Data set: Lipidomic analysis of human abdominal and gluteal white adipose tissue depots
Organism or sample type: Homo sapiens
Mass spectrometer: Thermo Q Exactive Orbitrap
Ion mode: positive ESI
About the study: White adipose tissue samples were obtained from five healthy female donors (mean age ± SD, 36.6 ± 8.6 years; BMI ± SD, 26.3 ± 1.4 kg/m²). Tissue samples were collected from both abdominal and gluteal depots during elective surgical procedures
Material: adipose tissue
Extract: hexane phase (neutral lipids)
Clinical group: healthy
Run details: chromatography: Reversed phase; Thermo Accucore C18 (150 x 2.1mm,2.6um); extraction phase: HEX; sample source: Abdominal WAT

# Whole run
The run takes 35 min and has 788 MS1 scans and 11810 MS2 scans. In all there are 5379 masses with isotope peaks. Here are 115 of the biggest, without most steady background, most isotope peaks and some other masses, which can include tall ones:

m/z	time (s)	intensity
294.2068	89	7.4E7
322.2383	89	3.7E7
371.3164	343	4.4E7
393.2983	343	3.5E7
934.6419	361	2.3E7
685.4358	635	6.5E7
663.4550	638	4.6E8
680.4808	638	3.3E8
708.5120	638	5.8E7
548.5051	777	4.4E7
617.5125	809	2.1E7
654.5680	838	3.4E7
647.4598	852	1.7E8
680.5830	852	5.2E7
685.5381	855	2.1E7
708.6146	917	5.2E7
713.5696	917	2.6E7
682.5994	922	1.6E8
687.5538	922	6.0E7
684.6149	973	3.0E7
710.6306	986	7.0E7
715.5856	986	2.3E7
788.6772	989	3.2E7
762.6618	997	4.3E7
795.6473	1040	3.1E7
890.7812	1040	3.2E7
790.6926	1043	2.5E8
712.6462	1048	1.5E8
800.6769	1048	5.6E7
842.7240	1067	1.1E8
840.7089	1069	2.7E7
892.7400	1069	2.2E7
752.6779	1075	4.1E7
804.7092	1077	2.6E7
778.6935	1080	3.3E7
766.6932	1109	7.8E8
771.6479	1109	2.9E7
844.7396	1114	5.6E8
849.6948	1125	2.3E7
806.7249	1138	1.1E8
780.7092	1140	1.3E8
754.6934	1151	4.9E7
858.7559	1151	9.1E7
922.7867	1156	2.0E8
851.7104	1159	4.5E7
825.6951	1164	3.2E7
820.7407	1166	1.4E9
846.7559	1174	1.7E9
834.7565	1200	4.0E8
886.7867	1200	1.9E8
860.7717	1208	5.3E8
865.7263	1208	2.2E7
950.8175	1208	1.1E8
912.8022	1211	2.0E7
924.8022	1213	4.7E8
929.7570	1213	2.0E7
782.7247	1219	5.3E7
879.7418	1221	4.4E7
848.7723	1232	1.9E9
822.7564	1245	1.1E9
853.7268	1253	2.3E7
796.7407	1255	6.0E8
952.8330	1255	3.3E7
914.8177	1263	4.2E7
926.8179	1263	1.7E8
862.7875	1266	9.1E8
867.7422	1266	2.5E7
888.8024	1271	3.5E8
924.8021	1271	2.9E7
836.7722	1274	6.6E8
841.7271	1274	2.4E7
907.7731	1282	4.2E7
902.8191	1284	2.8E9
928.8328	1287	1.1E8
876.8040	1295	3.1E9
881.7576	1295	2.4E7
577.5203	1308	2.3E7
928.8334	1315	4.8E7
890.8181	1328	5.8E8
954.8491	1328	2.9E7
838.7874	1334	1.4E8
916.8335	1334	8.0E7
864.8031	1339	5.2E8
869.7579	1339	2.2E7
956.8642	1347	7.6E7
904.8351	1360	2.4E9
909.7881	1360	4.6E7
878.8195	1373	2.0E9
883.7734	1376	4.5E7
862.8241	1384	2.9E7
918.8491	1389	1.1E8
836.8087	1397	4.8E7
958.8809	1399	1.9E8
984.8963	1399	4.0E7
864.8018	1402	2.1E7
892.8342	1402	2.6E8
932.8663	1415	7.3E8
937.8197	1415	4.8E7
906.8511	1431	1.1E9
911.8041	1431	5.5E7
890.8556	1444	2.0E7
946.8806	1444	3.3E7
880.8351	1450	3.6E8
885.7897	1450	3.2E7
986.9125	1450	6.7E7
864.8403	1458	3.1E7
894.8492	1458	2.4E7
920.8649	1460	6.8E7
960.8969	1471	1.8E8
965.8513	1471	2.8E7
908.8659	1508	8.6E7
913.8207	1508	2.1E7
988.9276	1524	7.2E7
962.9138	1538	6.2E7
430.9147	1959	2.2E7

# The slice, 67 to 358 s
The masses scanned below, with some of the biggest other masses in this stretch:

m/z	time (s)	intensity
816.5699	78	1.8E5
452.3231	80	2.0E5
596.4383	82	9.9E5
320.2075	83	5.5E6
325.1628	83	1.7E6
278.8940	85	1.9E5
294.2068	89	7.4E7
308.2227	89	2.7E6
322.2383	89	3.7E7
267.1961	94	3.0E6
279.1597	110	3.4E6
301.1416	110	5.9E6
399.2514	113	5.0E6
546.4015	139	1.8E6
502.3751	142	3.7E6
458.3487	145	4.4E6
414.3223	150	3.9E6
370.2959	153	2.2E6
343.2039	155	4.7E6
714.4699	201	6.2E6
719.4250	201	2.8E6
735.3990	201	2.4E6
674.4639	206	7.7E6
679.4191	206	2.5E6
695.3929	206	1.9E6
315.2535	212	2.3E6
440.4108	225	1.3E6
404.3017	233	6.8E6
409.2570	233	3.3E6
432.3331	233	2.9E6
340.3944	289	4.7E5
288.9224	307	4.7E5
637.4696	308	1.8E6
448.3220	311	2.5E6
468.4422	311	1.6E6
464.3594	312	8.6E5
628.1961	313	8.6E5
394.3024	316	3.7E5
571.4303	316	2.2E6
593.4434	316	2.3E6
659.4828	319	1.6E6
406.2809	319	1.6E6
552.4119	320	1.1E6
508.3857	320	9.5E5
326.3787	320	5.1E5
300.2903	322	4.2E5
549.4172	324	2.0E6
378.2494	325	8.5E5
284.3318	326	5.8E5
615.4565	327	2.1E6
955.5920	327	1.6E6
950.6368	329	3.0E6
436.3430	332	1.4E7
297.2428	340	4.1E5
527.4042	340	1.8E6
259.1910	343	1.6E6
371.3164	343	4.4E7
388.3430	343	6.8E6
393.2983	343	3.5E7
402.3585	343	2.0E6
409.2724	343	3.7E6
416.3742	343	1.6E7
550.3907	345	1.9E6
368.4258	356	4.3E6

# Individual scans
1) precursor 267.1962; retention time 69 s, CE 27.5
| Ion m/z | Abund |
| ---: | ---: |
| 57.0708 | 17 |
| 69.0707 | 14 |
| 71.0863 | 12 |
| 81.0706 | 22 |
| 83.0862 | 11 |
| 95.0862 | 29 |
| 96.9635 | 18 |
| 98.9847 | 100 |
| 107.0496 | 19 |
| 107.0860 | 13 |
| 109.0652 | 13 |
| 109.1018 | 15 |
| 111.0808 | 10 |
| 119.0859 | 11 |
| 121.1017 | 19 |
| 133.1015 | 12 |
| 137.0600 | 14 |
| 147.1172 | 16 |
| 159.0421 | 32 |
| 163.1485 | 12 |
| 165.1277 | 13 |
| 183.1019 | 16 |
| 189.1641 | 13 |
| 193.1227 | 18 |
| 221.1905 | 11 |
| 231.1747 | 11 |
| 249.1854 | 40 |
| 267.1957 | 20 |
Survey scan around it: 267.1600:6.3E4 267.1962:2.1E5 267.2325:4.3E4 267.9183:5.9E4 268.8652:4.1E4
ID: Composition C16H27O3+; not identified further. Estimated probability 0.96. The spectrum may be mixed.
Assigned peaks:
  57.0708 = C4H9+
  69.0707 = C5H9+ (C11H18O3 lost)
  71.0863 = C5H11+ (C11H16O3 lost)
  81.0706 = C6H9+ (C10H18O3 lost)
  83.0862 = C6H11+ (C10H16O3 lost)
  95.0862 = C7H11+ (C9H16O3 lost)
  107.0496 = C7H7O+ (C9H20O2 lost)
  107.0860 = C8H11+ (C8H16O3 lost)
  109.0652 = C7H9O+ (C9H18O2 lost)
  109.1018 = C8H13+ (C8H14O3 lost)
  111.0808 = C7H11O+ (C9H16O2 lost)
  119.0859 = C9H11+ (C7H16O3 lost)
  133.1015 = C10H13+ (C6H14O3 lost)
  137.0600 = C8H9O2+ (C8H18O lost)
  147.1172 = C11H15+ (C5H12O3 lost)
  163.1485 = C12H19+ (C4H8O3 lost)
  165.1277 = C11H17O+ (C5H10O2 lost)
  183.1019 = C10H15O3+ (C6H12 lost)
  189.1641 = C14H21+ (C2H6O3 lost)
  193.1227 = C12H17O2+ (C4H10O lost)
  221.1905 = C15H25O+ (CH2O2 lost)
  231.1747 = C16H23O+ (2 H2O lost)
  249.1854 = C16H25O2+ (H2O lost)
  267.1957 = C16H27O3+ (precursor)

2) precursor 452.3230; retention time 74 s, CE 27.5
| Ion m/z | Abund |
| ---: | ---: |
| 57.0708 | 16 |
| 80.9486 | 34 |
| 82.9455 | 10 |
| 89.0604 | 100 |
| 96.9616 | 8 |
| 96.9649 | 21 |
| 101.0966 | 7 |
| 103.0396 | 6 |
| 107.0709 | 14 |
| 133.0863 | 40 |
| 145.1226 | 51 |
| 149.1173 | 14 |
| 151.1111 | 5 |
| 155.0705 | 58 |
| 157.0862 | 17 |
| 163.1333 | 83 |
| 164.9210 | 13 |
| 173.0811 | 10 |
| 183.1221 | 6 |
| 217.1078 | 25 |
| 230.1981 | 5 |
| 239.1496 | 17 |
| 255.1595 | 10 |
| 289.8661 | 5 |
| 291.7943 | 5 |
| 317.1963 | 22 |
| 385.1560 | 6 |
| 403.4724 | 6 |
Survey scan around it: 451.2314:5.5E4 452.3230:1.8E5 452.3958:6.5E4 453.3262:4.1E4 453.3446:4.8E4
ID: [M+NH4]+ of C22H42O8; best candidate, uncertain: Bis[2-(2-butoxyethoxy)ethyl] hexandioate, CCCCOCCOCCOC(=O)CCCCC(=O)OCCOCCOCCCC. Estimated probability 0.70.
Assigned peaks:
  57.0708 = C4H9+
  89.0604 = C4H9O2+
  101.0966 = C6H13O+
  103.0396 = C4H7O3+
  107.0709 = C4H11O3+
  133.0863 = C6H13O3+
  145.1226 = C8H17O2+
  149.1173 = C7H17O3+
  155.0705 = C8H11O3+
  157.0862 = C8H13O3+
  163.1333 = C8H19O3+
  173.0811 = C8H13O4+
  217.1078 = C10H17O5+
  239.1496 = C10H23O6+
Candidates for C22H42O8 [M+NH4]+, with the chance of each:
  Bis[2-(2-butoxyethoxy)ethyl] hexandioate, CCCCOCCOCCOC(=O)CCCCC(=O)OCCOCCOCCCC (70%)
  none of these (30%)

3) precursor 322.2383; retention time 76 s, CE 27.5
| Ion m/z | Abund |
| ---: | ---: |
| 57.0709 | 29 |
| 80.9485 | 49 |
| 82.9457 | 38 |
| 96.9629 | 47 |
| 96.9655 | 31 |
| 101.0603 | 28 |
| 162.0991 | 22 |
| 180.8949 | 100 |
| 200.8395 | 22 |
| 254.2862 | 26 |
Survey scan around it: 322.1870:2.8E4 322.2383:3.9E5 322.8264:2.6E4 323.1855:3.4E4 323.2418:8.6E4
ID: Best ion formula, uncertain: C19H32NO3+. Much of the strong signal is not assigned to this ion.

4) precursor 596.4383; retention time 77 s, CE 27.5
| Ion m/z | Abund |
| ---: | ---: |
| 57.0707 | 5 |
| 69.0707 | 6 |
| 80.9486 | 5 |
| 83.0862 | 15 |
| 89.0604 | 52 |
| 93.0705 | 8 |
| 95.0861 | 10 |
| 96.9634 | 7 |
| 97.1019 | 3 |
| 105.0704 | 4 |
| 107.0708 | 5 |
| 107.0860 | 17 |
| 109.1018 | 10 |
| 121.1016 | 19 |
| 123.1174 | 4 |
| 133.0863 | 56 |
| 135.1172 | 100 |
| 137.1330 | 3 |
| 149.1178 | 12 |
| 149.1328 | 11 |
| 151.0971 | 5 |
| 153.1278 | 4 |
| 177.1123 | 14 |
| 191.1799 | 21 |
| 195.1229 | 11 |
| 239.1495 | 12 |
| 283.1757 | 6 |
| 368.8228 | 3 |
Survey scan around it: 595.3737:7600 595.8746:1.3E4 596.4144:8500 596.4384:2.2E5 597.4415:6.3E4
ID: Best ion formula, uncertain: C30H62NO10+. Estimated probability 0.52.
Assigned peaks:
  57.0707 = C4H9+
  69.0707 = C5H9+
  83.0862 = C6H11+
  89.0604 = C4H9O2+
  93.0705 = C7H9+
  95.0861 = C7H11+
  107.0708 = C4H11O3+
  107.0860 = C8H11+
  109.1018 = C8H13+
  133.0863 = C6H13O3+
  149.1178 = C7H17O3+
  149.1328 = C11H17+
  151.0971 = C6H15O4+
  153.1278 = C10H17O+
  177.1123 = C8H17O4+
  191.1799 = C14H23+
  195.1229 = C8H19O5+
  239.1495 = C10H23O6+
  283.1757 = C12H27O7+

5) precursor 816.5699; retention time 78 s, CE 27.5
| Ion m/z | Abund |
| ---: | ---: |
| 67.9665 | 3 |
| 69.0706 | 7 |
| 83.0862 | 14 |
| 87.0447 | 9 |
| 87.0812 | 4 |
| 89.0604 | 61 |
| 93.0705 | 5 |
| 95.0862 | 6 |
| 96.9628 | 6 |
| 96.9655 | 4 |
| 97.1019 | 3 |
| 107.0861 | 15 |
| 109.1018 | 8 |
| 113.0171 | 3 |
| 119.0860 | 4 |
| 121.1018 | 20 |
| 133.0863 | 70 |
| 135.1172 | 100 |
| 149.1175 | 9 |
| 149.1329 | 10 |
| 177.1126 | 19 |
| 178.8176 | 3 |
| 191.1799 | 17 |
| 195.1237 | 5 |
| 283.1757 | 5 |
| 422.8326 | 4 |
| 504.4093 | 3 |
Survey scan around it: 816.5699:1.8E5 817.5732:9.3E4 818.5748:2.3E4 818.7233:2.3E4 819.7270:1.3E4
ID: Best ion formula, uncertain: C40H82NO15+. This spectrum alone may not be enough to confirm it. Estimated probability 0.83.
Assigned peaks:
  69.0706 = C5H9+
  83.0862 = C6H11+
  87.0447 = C4H7O2+
  87.0812 = C5H11O+
  89.0604 = C4H9O2+
  93.0705 = C7H9+
  95.0862 = C7H11+
  107.0861 = C8H11+
  109.1018 = C8H13+
  133.0863 = C6H13O3+
  149.1175 = C7H17O3+
  149.1329 = C11H17+
  177.1126 = C8H17O4+
  191.1799 = C14H23+
  195.1237 = C8H19O5+
  283.1757 = C12H27O7+
Candidates for C40H78O15 [M+NH4]+, with the chance of each:
  CCCCCCCC(=O)OCCOCCOCCOCCOCCOCCOCCOCCOCCOCCOCCOCCOC(=O)CCCCCCC (31%)
  CCCCCCCCCC(=O)OCCOCCOCCOCCOCCOCCOCCOCCOCCOCCOCCOCCOC(=O)CCCCC (8%)
  CCCCC(CC)C(=O)OCCOCCOCCOCCOCCOCCOCCOCCOCCOCCOCCOCCOC(=O)C(CC)CCCC (8%)
  CCCCCCCC(=O)OCCOCCOCCOCCOCCOCCOCCOCCOCCOCCOCCOCCOC(=O)C(CC)CCCC (6%)
  none of these (47%)

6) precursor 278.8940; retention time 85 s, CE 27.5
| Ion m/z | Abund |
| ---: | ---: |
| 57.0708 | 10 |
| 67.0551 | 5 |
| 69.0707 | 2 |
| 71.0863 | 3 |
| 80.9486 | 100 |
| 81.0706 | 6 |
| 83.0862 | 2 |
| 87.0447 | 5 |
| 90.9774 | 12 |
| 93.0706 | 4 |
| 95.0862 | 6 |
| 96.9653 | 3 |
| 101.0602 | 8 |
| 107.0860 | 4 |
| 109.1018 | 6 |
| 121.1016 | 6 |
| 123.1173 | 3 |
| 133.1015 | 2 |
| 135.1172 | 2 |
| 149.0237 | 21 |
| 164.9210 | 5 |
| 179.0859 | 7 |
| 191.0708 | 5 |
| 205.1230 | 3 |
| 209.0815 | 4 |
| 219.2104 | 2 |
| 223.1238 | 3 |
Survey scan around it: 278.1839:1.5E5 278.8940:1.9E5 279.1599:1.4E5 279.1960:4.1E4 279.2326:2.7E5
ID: No annotation. The spectrum may be mixed.

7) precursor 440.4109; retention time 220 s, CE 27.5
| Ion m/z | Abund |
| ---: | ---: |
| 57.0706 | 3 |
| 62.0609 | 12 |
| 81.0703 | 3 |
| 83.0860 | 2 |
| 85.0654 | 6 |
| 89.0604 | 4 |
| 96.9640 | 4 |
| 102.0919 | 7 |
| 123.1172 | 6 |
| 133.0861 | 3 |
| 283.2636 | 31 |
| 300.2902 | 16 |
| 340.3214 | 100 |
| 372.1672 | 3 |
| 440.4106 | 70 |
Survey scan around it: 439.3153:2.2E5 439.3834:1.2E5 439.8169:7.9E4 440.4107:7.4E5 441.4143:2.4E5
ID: Likely formula C27H53NO3 ([M+H]+, ion C27H54NO3+).

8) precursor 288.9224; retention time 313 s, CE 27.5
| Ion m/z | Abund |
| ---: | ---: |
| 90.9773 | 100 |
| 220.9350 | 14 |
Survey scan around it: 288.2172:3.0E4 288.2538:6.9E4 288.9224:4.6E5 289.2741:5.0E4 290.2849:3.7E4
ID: Likely inorganic or metal-containing ion. Estimated probability 0.65.

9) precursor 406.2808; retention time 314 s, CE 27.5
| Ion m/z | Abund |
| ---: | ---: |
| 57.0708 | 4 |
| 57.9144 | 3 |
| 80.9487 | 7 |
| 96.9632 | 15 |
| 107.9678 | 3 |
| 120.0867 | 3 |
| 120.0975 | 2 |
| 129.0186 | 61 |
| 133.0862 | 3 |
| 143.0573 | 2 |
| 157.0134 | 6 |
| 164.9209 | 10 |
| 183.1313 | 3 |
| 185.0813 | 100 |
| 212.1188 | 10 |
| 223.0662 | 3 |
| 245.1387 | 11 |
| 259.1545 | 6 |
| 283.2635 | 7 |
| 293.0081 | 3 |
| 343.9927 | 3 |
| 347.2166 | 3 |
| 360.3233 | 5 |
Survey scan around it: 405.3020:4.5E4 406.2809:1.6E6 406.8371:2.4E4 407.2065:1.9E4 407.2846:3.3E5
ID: [M+NH4]+ of C20H36O7; a weak lead is CCCCCCOC(=O)C(O)(CC(=O)OCCCC)CC(=O)OCCCC or something close to it. Estimated probability 0.52. Likely class: Carboxylic acids and derivatives.
Assigned peaks:
  129.0186 = C5H5O4+
  157.0134 = C6H5O5+
  185.0813 = C9H13O4+
  245.1387 = C12H21O5+ (C8H19NO2 lost)
  259.1545 = C13H23O5+ (C7H17NO2 lost)
Candidates for C20H36O7 [M+NH4]+, with the chance of each:
  CCCCCCOC(=O)C(O)(CC(=O)OCCCC)CC(=O)OCCCC (41%)
  CCCCCCOC(=O)CC(O)(CC(=O)OCCCC)C(=O)OCCCC (in silico) (7%)
  none of these (52%)

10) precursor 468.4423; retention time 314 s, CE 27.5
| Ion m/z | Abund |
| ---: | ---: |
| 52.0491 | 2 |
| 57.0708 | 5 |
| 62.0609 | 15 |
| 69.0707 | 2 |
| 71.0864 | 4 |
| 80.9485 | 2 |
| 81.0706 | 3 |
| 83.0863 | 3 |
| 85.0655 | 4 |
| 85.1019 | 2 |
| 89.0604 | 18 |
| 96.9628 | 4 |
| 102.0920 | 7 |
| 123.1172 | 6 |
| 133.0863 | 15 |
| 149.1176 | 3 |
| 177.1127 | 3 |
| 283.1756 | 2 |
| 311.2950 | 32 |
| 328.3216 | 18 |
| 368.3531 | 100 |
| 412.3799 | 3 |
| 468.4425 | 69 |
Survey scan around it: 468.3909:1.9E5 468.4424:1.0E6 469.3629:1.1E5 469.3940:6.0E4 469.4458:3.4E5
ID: [M+H]+ of C29H57NO3; a weak lead is CCCCCCCCCCCCCCCCCC(=O)OCCN1C(C)(C)CC(O)CC1(C)C or something close to it. Estimated probability 0.70.
Assigned peaks:
  57.0708 = C4H9+
  62.0609 = C2H8NO+
  71.0864 = C5H11+
  102.0920 = C5H12NO+
  311.2950 = C20H39O2+ (C9H19NO lost)
  328.3216 = C20H42NO2+ (C9H16O lost)
  368.3531 = C23H46NO2+ (C6H12O lost)
  468.4425 = C29H58NO3+ (precursor)

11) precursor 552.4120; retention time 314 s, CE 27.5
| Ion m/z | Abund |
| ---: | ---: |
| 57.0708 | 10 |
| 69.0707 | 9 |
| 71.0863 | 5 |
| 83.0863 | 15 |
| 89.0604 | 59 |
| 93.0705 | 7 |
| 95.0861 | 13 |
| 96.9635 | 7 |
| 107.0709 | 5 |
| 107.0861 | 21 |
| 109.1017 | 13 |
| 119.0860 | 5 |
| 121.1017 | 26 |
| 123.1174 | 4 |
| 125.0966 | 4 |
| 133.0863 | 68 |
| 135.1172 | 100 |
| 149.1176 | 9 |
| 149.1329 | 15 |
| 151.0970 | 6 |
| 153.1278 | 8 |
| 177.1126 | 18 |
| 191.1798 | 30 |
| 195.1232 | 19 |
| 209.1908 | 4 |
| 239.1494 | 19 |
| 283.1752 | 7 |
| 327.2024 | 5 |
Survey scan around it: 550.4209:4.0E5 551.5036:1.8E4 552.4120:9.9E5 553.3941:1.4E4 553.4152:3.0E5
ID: Best ion formula, uncertain: C28H58NO9+. Estimated probability 0.64.
Assigned peaks:
  57.0708 = C4H9+
  69.0707 = C5H9+
  71.0863 = C5H11+
  83.0863 = C6H11+
  89.0604 = C4H9O2+
  93.0705 = C7H9+
  95.0861 = C7H11+
  107.0709 = C4H11O3+
  107.0861 = C8H11+
  109.1017 = C8H13+
  119.0860 = C9H11+
  125.0966 = C8H13O+
  133.0863 = C6H13O3+
  149.1176 = C7H17O3+
  149.1329 = C11H17+
  151.0970 = C6H15O4+
  153.1278 = C10H17O+
  177.1126 = C8H17O4+
  191.1798 = C14H23+
  195.1232 = C8H19O5+
  209.1908 = C14H25O+
  239.1494 = C10H23O6+
  327.2024 = C14H31O8+

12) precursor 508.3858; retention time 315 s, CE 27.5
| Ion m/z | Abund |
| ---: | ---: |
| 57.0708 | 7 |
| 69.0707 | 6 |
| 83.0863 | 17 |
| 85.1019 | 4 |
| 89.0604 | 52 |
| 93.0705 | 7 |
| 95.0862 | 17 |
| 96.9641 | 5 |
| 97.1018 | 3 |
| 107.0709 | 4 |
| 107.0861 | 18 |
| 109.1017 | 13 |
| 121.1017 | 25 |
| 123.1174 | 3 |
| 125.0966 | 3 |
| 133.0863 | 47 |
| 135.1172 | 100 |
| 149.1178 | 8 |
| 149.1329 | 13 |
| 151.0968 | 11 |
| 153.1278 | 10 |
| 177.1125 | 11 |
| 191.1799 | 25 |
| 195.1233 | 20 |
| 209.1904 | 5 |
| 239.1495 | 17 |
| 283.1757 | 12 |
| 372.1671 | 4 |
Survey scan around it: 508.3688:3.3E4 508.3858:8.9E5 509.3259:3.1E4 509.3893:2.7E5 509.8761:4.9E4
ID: Likely formula C26H50O8 ([M+NH4]+, ion C26H54NO8+). Estimated probability 0.78.
Assigned peaks:
  57.0708 = C4H9+
  69.0707 = C5H9+
  83.0863 = C6H11+
  89.0604 = C4H9O2+
  93.0705 = C7H9+
  95.0862 = C7H11+
  107.0709 = C4H11O3+
  107.0861 = C8H11+
  109.1017 = C8H13+
  133.0863 = C6H13O3+
  149.1178 = C7H17O3+
  149.1329 = C11H17+
  151.0968 = C6H15O4+
  153.1278 = C10H17O+
  177.1125 = C8H17O4+
  191.1799 = C14H23+
  195.1233 = C8H19O5+
  209.1904 = C14H25O+
  239.1495 = C10H23O6+
  283.1757 = C12H27O7+

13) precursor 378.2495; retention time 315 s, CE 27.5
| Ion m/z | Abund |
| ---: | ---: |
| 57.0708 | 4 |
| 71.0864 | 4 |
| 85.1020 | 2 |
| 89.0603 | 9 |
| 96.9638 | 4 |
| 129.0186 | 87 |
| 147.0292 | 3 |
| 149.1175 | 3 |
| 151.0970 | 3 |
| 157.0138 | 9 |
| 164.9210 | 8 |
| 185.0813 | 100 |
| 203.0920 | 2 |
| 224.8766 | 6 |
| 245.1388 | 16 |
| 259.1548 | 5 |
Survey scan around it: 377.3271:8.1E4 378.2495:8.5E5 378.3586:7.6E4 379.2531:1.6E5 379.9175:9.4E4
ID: Likely Tributyl citrate, CCCCOC(=O)CC(O)(CC(=O)OCCCC)C(=O)OCCCC (C18H32O7, [M+NH4]+). Estimated probability 0.72. Likely class: Carboxylic acids and derivatives.
Assigned peaks:
  57.0708 = C4H9+ from *CCCC
  89.0603 = C4H9O2+
  129.0186 = C5H5O4+
  157.0138 = C6H5O5+
  185.0813 = C9H13O4+
  245.1388 = C12H21O5+ from *C(O)(CC(=O)OCCCC)C(=O)OCCCC
  259.1548 = C13H23O5+ (C5H13NO2 lost)
Candidates for C18H32O7 [M+NH4]+, with the chance of each:
  Tributyl citrate, CCCCOC(=O)CC(O)(CC(=O)OCCCC)C(=O)OCCCC (72%)
  tris(2-methylpropyl) 2-hydroxypropane-1,2,3-tricarboxylate, CC(C)COC(=O)CC(O)(CC(=O)OCC(C)C)C(=O)OCC(C)C (5%)
  dibutyl 2-(1-butylperoxyethenyl)-2-hydroxybutanedioate, C=C(OOCCCC)C(O)(CC(=O)OCCCC)C(=O)OCCCC (3%)
  none of these (20%)

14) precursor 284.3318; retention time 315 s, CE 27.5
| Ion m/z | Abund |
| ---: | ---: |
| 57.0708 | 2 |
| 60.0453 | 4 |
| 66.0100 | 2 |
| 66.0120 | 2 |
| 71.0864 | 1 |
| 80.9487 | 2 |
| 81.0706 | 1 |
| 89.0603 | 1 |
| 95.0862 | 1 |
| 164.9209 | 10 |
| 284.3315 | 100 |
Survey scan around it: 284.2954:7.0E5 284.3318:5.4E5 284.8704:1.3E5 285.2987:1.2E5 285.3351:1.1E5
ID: Best ion formula, uncertain: C19H42N+. This spectrum alone may not be enough to confirm it. The spectrum may be mixed.

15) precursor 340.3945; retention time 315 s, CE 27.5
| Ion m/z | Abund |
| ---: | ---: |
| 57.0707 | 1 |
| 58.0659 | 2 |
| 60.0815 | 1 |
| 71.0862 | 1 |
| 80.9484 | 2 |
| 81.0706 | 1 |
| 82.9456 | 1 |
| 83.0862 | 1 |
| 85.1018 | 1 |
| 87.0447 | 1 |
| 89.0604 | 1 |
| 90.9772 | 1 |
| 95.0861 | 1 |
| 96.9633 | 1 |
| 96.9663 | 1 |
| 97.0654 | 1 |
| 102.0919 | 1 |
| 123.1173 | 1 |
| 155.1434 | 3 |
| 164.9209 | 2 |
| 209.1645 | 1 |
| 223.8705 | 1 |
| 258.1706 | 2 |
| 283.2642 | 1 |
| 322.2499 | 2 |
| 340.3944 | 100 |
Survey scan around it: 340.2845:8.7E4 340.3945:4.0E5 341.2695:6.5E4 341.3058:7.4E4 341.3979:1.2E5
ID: By mass alone: 102.0919 C5H12NO+, 97.0654 C6H9O+, 95.0861 C7H11+, 89.0604 C4H9O2+, 87.0447 C4H7O2+, 85.1018 C6H13+, 83.0862 C6H11+, 81.0706 C6H9+, 71.0862 C5H11+, 60.0815 C3H10N+, 58.0659 C3H8N+, 57.0707 C4H9+. Commonly read as 89.0604 (polyethylene glycol unit), though other structures fit.

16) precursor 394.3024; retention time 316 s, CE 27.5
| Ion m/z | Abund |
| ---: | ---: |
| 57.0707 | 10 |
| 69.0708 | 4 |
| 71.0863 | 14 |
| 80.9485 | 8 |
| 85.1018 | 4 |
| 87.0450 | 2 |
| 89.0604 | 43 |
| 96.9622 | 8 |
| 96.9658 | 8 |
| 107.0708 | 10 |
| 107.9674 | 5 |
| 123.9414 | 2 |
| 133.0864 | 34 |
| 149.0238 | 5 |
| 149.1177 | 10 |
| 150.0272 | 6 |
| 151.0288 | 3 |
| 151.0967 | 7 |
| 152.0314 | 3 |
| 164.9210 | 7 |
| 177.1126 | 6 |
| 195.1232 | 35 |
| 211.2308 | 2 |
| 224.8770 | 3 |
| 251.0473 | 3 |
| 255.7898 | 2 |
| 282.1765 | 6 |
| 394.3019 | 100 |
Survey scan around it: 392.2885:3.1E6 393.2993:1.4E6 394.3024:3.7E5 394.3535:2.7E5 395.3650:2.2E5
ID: By mass alone: 149.1177 C7H17O3+, 133.0864 C6H13O3+, 107.0708 C4H11O3+, 89.0604 C4H9O2+, 87.0450 C4H7O2+, 85.1018 C6H13+, 71.0863 C5H11+, 69.0708 C5H9+, 57.0707 C4H9+. Commonly read as 133.0864 (polyethylene glycol unit), 89.0604 (polyethylene glycol unit), though other structures fit.

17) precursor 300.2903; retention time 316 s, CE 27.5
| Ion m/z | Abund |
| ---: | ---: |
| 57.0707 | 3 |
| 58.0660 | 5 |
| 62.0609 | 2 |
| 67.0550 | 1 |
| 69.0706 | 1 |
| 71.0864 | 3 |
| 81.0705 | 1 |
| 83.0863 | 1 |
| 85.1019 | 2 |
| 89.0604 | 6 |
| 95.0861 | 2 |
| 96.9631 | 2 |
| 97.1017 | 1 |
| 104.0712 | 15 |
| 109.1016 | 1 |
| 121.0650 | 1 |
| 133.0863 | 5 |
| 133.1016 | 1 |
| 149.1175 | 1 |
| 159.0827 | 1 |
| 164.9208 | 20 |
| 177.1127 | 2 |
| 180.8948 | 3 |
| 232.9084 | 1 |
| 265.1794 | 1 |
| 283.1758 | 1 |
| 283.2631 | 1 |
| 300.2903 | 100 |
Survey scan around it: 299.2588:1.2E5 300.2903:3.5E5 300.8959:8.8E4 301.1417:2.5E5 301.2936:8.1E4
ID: Composition C18H38NO2+; not identified further. Estimated probability 0.99.
Assigned peaks:
  57.0707 = C4H9+
  58.0660 = C3H8N+
  62.0609 = C2H8NO+
  69.0706 = C5H9+
  71.0864 = C5H11+
  81.0705 = C6H9+
  85.1019 = C6H13+
  95.0861 = C7H11+
  97.1017 = C7H13+
  104.0712 = C4H10NO2+ (C14H28 lost)
  109.1016 = C8H13+
  300.2903 = C18H38NO2+ (precursor)

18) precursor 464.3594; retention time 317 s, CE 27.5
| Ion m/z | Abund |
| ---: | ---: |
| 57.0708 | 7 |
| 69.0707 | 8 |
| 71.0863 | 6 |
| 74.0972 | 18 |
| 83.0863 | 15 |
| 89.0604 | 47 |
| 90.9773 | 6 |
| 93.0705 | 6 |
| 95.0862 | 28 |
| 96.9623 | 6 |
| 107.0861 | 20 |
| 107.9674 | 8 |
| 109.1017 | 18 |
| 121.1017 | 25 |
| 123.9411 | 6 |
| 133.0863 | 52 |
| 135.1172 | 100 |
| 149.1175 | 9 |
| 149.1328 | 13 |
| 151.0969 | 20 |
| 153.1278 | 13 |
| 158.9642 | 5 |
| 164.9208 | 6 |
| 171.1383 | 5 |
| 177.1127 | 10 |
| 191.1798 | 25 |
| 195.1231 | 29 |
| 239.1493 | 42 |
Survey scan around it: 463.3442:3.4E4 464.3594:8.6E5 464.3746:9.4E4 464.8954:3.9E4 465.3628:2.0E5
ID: Best ion formula, uncertain: C24H50NO7+. This spectrum alone may not be enough to confirm it. Estimated probability 0.81.
Assigned peaks:
  57.0708 = C4H9+
  69.0707 = C5H9+
  71.0863 = C5H11+
  83.0863 = C6H11+
  93.0705 = C7H9+
  95.0862 = C7H11+
  107.0861 = C8H11+
  109.1017 = C8H13+
  149.1175 = C7H17O3+
  149.1328 = C11H17+
  151.0969 = C6H15O4+
  153.1278 = C10H17O+
  171.1383 = C10H19O2+
  191.1798 = C14H23+
  195.1231 = C8H19O5+
  239.1493 = C10H23O6+
Candidates for C24H46O7 [M+NH4]+, with the chance of each:
  Tetraethylene glycol di(2-ethylhexanoate), CCCCC(CC)C(=O)OCCOCCOCCOCCOC(=O)C(CC)CCCC (48%)
  2-[2-[2-(2-octanoyloxyethoxy)ethoxy]ethoxy]ethyl octanoate, CCCCCCCC(=O)OCCOCCOCCOCCOC(=O)CCCCCCC (3%)
  none of these (49%)

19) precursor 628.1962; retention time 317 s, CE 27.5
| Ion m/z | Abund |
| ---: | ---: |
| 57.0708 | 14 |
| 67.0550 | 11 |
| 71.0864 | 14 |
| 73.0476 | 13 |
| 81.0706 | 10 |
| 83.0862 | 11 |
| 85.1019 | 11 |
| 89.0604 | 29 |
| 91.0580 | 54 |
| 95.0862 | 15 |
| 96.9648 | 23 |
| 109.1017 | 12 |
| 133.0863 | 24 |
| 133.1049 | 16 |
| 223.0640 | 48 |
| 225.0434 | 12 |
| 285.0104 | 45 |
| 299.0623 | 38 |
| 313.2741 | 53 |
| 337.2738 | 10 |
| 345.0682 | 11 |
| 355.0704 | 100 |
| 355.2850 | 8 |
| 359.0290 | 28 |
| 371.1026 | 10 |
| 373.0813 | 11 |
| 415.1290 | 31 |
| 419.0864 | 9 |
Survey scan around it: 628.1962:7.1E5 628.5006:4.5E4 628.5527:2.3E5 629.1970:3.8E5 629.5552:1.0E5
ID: Likely siloxane background ion. Estimated probability 0.95.

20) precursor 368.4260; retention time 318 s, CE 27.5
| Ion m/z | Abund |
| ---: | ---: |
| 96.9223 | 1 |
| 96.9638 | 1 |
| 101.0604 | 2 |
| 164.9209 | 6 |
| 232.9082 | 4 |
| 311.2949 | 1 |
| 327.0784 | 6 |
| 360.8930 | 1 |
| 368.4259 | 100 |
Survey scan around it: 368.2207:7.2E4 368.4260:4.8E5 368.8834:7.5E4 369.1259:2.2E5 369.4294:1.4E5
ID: Best ion formula, uncertain: C25H54N+.

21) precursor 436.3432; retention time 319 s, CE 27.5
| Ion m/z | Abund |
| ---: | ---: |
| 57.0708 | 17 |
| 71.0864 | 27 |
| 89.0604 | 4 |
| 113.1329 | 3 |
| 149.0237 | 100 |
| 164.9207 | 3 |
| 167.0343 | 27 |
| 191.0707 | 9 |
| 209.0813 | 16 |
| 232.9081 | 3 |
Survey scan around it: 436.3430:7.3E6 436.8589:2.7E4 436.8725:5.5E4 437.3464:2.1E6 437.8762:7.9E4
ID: Likely formula C26H42O4 ([M+NH4]+, ion C26H46NO4+). Estimated probability 0.91. Likely class: Benzene and substituted derivatives.
Assigned peaks:
  57.0708 = C4H9+
  71.0864 = C5H11+
  149.0237 = C8H5O3+
  167.0343 = C8H7O4+
  191.0707 = C11H11O3+
  209.0813 = C11H13O4+
Candidates for C26H42O4 [M+NH4]+, with the chance of each:
  Dinonyl phthalate, CCCCCCCCCOC(=O)c1ccccc1C(=O)OCCCCCCCCC (11%)
  Octyl decyl phthalate, CCCCCCCCCCOC(=O)c1ccccc1C(=O)OCCCCCCCC (5%)
  1-O-heptyl 2-O-undecyl benzene-1,2-dicarboxylate, CCCCCCCCCCCOC(=O)c1ccccc1C(=O)OCCCCCCC (4%)
  bis(2-ethylheptyl) benzene-1,2-dicarboxylate, CCCCCC(CC)COC(=O)c1ccccc1C(=O)OCC(CC)CCCCC (3%)
  none of these (77%)

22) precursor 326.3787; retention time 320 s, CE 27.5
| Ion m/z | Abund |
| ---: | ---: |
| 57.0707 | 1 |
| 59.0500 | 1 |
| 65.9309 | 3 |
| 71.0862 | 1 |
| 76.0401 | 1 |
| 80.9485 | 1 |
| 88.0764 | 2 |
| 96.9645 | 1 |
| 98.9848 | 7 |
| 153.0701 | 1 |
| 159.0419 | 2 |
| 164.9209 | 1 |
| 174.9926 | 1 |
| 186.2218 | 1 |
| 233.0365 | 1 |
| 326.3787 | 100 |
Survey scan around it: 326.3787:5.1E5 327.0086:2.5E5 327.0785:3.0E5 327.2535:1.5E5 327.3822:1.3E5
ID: Best ion formula, uncertain: C22H48N+.

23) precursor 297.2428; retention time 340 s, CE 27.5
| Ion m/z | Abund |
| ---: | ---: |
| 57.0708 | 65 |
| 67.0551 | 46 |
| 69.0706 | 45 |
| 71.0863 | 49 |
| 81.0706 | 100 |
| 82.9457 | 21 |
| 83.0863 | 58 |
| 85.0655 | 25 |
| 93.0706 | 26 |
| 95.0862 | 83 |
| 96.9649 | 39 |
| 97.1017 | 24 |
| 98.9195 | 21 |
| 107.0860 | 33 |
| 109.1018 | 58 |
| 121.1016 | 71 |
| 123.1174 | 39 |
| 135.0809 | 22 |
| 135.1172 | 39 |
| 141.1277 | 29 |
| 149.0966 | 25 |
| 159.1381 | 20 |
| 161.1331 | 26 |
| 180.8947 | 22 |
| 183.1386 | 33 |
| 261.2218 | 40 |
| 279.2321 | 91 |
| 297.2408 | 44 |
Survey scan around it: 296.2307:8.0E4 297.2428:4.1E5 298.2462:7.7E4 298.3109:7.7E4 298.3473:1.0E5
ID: Tentatively the lipid FA 18:2;O (C18H32O3, [M+H]+). Estimated probability 0.53.
Assigned peaks:
  57.0708 = C4H9+
  67.0551 = C5H7+
  69.0706 = C5H9+
  71.0863 = C5H11+
  81.0706 = C6H9+
  83.0863 = C6H11+
  85.0655 = C5H9O+
  93.0706 = C7H9+
  95.0862 = C7H11+
  97.1017 = C7H13+
  107.0860 = C8H11+ (C10H22O3 lost)
  109.1018 = C8H13+ (C10H20O3 lost)
  135.0809 = C9H11O+
  141.1277 = C9H17O+ (C9H16O2 lost)
  149.0966 = C10H13O+
  159.1381 = C9H19O2+ (C9H14O lost)
  161.1331 = C12H17+
  183.1386 = C11H19O2+ (C7H14O lost)
  261.2218 = C18H29O+ (2 H2O lost)
  297.2408 = C18H33O3+ (precursor)

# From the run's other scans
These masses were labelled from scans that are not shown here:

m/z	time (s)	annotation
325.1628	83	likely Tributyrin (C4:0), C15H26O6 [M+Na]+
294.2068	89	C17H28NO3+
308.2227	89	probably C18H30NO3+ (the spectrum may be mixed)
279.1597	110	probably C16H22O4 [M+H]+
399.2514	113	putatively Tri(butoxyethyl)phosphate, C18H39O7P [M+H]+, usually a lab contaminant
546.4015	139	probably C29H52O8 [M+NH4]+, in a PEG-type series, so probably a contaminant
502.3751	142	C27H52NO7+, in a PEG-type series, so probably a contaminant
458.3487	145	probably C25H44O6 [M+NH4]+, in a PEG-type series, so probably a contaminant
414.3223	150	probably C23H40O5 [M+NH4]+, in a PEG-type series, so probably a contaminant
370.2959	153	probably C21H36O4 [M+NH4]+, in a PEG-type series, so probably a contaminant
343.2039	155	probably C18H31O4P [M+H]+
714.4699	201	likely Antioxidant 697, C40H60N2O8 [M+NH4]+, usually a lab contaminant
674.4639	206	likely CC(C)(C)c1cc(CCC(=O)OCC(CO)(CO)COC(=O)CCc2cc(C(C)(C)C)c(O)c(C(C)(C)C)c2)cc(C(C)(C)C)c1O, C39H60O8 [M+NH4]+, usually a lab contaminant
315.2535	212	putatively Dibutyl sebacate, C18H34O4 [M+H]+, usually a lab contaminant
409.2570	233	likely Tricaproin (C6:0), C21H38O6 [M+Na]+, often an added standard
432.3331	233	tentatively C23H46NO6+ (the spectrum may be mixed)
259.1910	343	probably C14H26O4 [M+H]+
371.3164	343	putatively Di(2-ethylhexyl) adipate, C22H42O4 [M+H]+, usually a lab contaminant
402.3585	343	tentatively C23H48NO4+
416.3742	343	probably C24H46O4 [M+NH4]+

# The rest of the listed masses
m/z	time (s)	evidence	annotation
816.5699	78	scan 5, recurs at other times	tentatively C40H82NO15+ (perhaps background, or a peak's tail)
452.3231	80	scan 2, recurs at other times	tentatively Bis[2-(2-butoxyethoxy)ethyl] hexandioate, C22H42O8 [M+NH4]+, usually a lab contaminant (perhaps background, or a peak's tail)
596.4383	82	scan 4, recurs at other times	tentatively C30H62NO10+ (perhaps background, or a peak's tail)
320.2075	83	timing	probably [M+NH4]+ of the molecule that gives 325.1628 (likely Tributyrin (C4:0))
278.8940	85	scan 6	unknown
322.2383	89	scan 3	tentatively C19H32NO3+ (the spectrum may be mixed)
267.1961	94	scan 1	C16H27O3+ (the spectrum may be mixed)
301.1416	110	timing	probably [M+Na]+ of the molecule that gives 279.1597 (C16H22O4)
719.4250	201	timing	probably [M+Na]+ of the molecule that gives 714.4699 (likely Antioxidant 697), usually a lab contaminant
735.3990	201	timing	probably [M+K]+ of the molecule that gives 714.4699 (likely Antioxidant 697), usually a lab contaminant
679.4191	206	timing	probably [M+Na]+ of the molecule that gives 674.4639 (C39H60O8), usually a lab contaminant
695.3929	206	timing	probably [M+K]+ of the molecule that gives 674.4639 (C39H60O8), usually a lab contaminant
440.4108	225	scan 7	probably C27H53NO3 [M+H]+
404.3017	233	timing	probably [M+NH4]+ of the molecule that gives 409.2570 (likely Tricaproin (C6:0)), often an added standard
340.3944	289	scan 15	unknown
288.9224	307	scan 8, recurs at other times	probably an inorganic or metal-containing ion (perhaps background, or a peak's tail)
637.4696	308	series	probably a PEG-type polymer or detergent, one of a series with steps of C2H4O
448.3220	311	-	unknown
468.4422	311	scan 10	tentatively CCCCCCCCCCCCCCCCCC(=O)OCCN1C(C)(C)CC(O)CC1(C)C or an isomer, C29H57NO3 [M+H]+, usually a lab contaminant
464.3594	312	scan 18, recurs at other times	tentatively C24H50NO7+ (perhaps background, or a peak's tail)
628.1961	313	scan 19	probably a siloxane background ion
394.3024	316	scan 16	unknown
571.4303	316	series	probably a PEG-type polymer or detergent, one of a series with steps of C2H4O
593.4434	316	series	probably a PEG-type polymer or detergent, one of a series with steps of C2H4O
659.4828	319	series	probably a PEG-type polymer or detergent, one of a series with steps of C2H4O
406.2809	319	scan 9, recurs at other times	tentatively CCCCCCOC(=O)C(O)(CC(=O)OCCCC)CC(=O)OCCCC or an isomer, C20H36O7 [M+NH4]+, usually a lab contaminant (perhaps background, or a peak's tail)
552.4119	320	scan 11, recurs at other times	tentatively C28H58NO9+ (perhaps background, or a peak's tail)
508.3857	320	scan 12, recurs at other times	probably C26H50O8 [M+NH4]+ (perhaps background, or a peak's tail)
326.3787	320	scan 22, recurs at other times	tentatively C22H48N+ (perhaps background, or a peak's tail)
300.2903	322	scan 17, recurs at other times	C18H38NO2+ (perhaps background, or a peak's tail)
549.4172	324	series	probably a PEG-type polymer or detergent, one of a series with steps of C2H4O
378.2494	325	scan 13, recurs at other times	likely Tributyl citrate, C18H32O7 [M+NH4]+, usually a lab contaminant (perhaps background, or a peak's tail)
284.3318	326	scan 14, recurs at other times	tentatively C19H42N+ (the spectrum may be mixed) (perhaps background, or a peak's tail)
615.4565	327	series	probably a PEG-type polymer or detergent, one of a series with steps of C2H4O
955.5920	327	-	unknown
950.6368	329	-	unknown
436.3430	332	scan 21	probably C26H42O4 [M+NH4]+
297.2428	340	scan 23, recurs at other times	tentatively FA 18:2;O, C18H32O3 [M+H]+ (perhaps background, or a peak's tail)
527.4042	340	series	probably a PEG-type polymer or detergent, one of a series with steps of C2H4O
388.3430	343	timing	probably [M+NH4]+ of the molecule that gives 371.3164 (putatively Di(2-ethylhexyl) adipate), usually a lab contaminant
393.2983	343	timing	probably [M+Na]+ of the molecule that gives 371.3164 (putatively Di(2-ethylhexyl) adipate), usually a lab contaminant
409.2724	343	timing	probably [M+K]+ of the molecule that gives 371.3164 (putatively Di(2-ethylhexyl) adipate), usually a lab contaminant
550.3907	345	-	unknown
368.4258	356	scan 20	tentatively C25H54N+

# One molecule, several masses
- At 83 s, 2 masses probably come from one molecule, likely Tributyrin (C4:0) (C15H26O6): 325.1628 [M+Na]+ and 320.2075 [M+NH4]+.
- At 110 s, 2 masses probably come from one molecule, C16H22O4: 279.1597 [M+H]+ and 301.1416 [M+Na]+.
- At 201 s, 3 masses probably come from one molecule, likely Antioxidant 697 (C40H60N2O8), usually a lab contaminant: 714.4699 [M+NH4]+, 719.4250 [M+Na]+ and 735.3990 [M+K]+.
- At 206 s, 3 masses probably come from one molecule, likely CC(C)(C)c1cc(CCC(=O)OCC(CO)(CO)COC(=O)CCc2cc(C(C)(C)C)c(O)c(C(C)(C)C)c2)cc(C(C)(C)C)c1O (C39H60O8), usually a lab contaminant: 674.4639 [M+NH4]+, 679.4191 [M+Na]+ and 695.3929 [M+K]+.
- At 233 s, 2 masses probably come from one molecule, likely Tricaproin (C6:0) (C21H38O6), often an added standard: 409.2570 [M+Na]+ and 404.3017 [M+NH4]+.
- At 343 s, 4 masses probably come from one molecule, putatively Di(2-ethylhexyl) adipate (C22H42O4), usually a lab contaminant: 371.3164 [M+H]+, 393.2983 [M+Na]+, 388.3430 [M+NH4]+ and 409.2724 [M+K]+.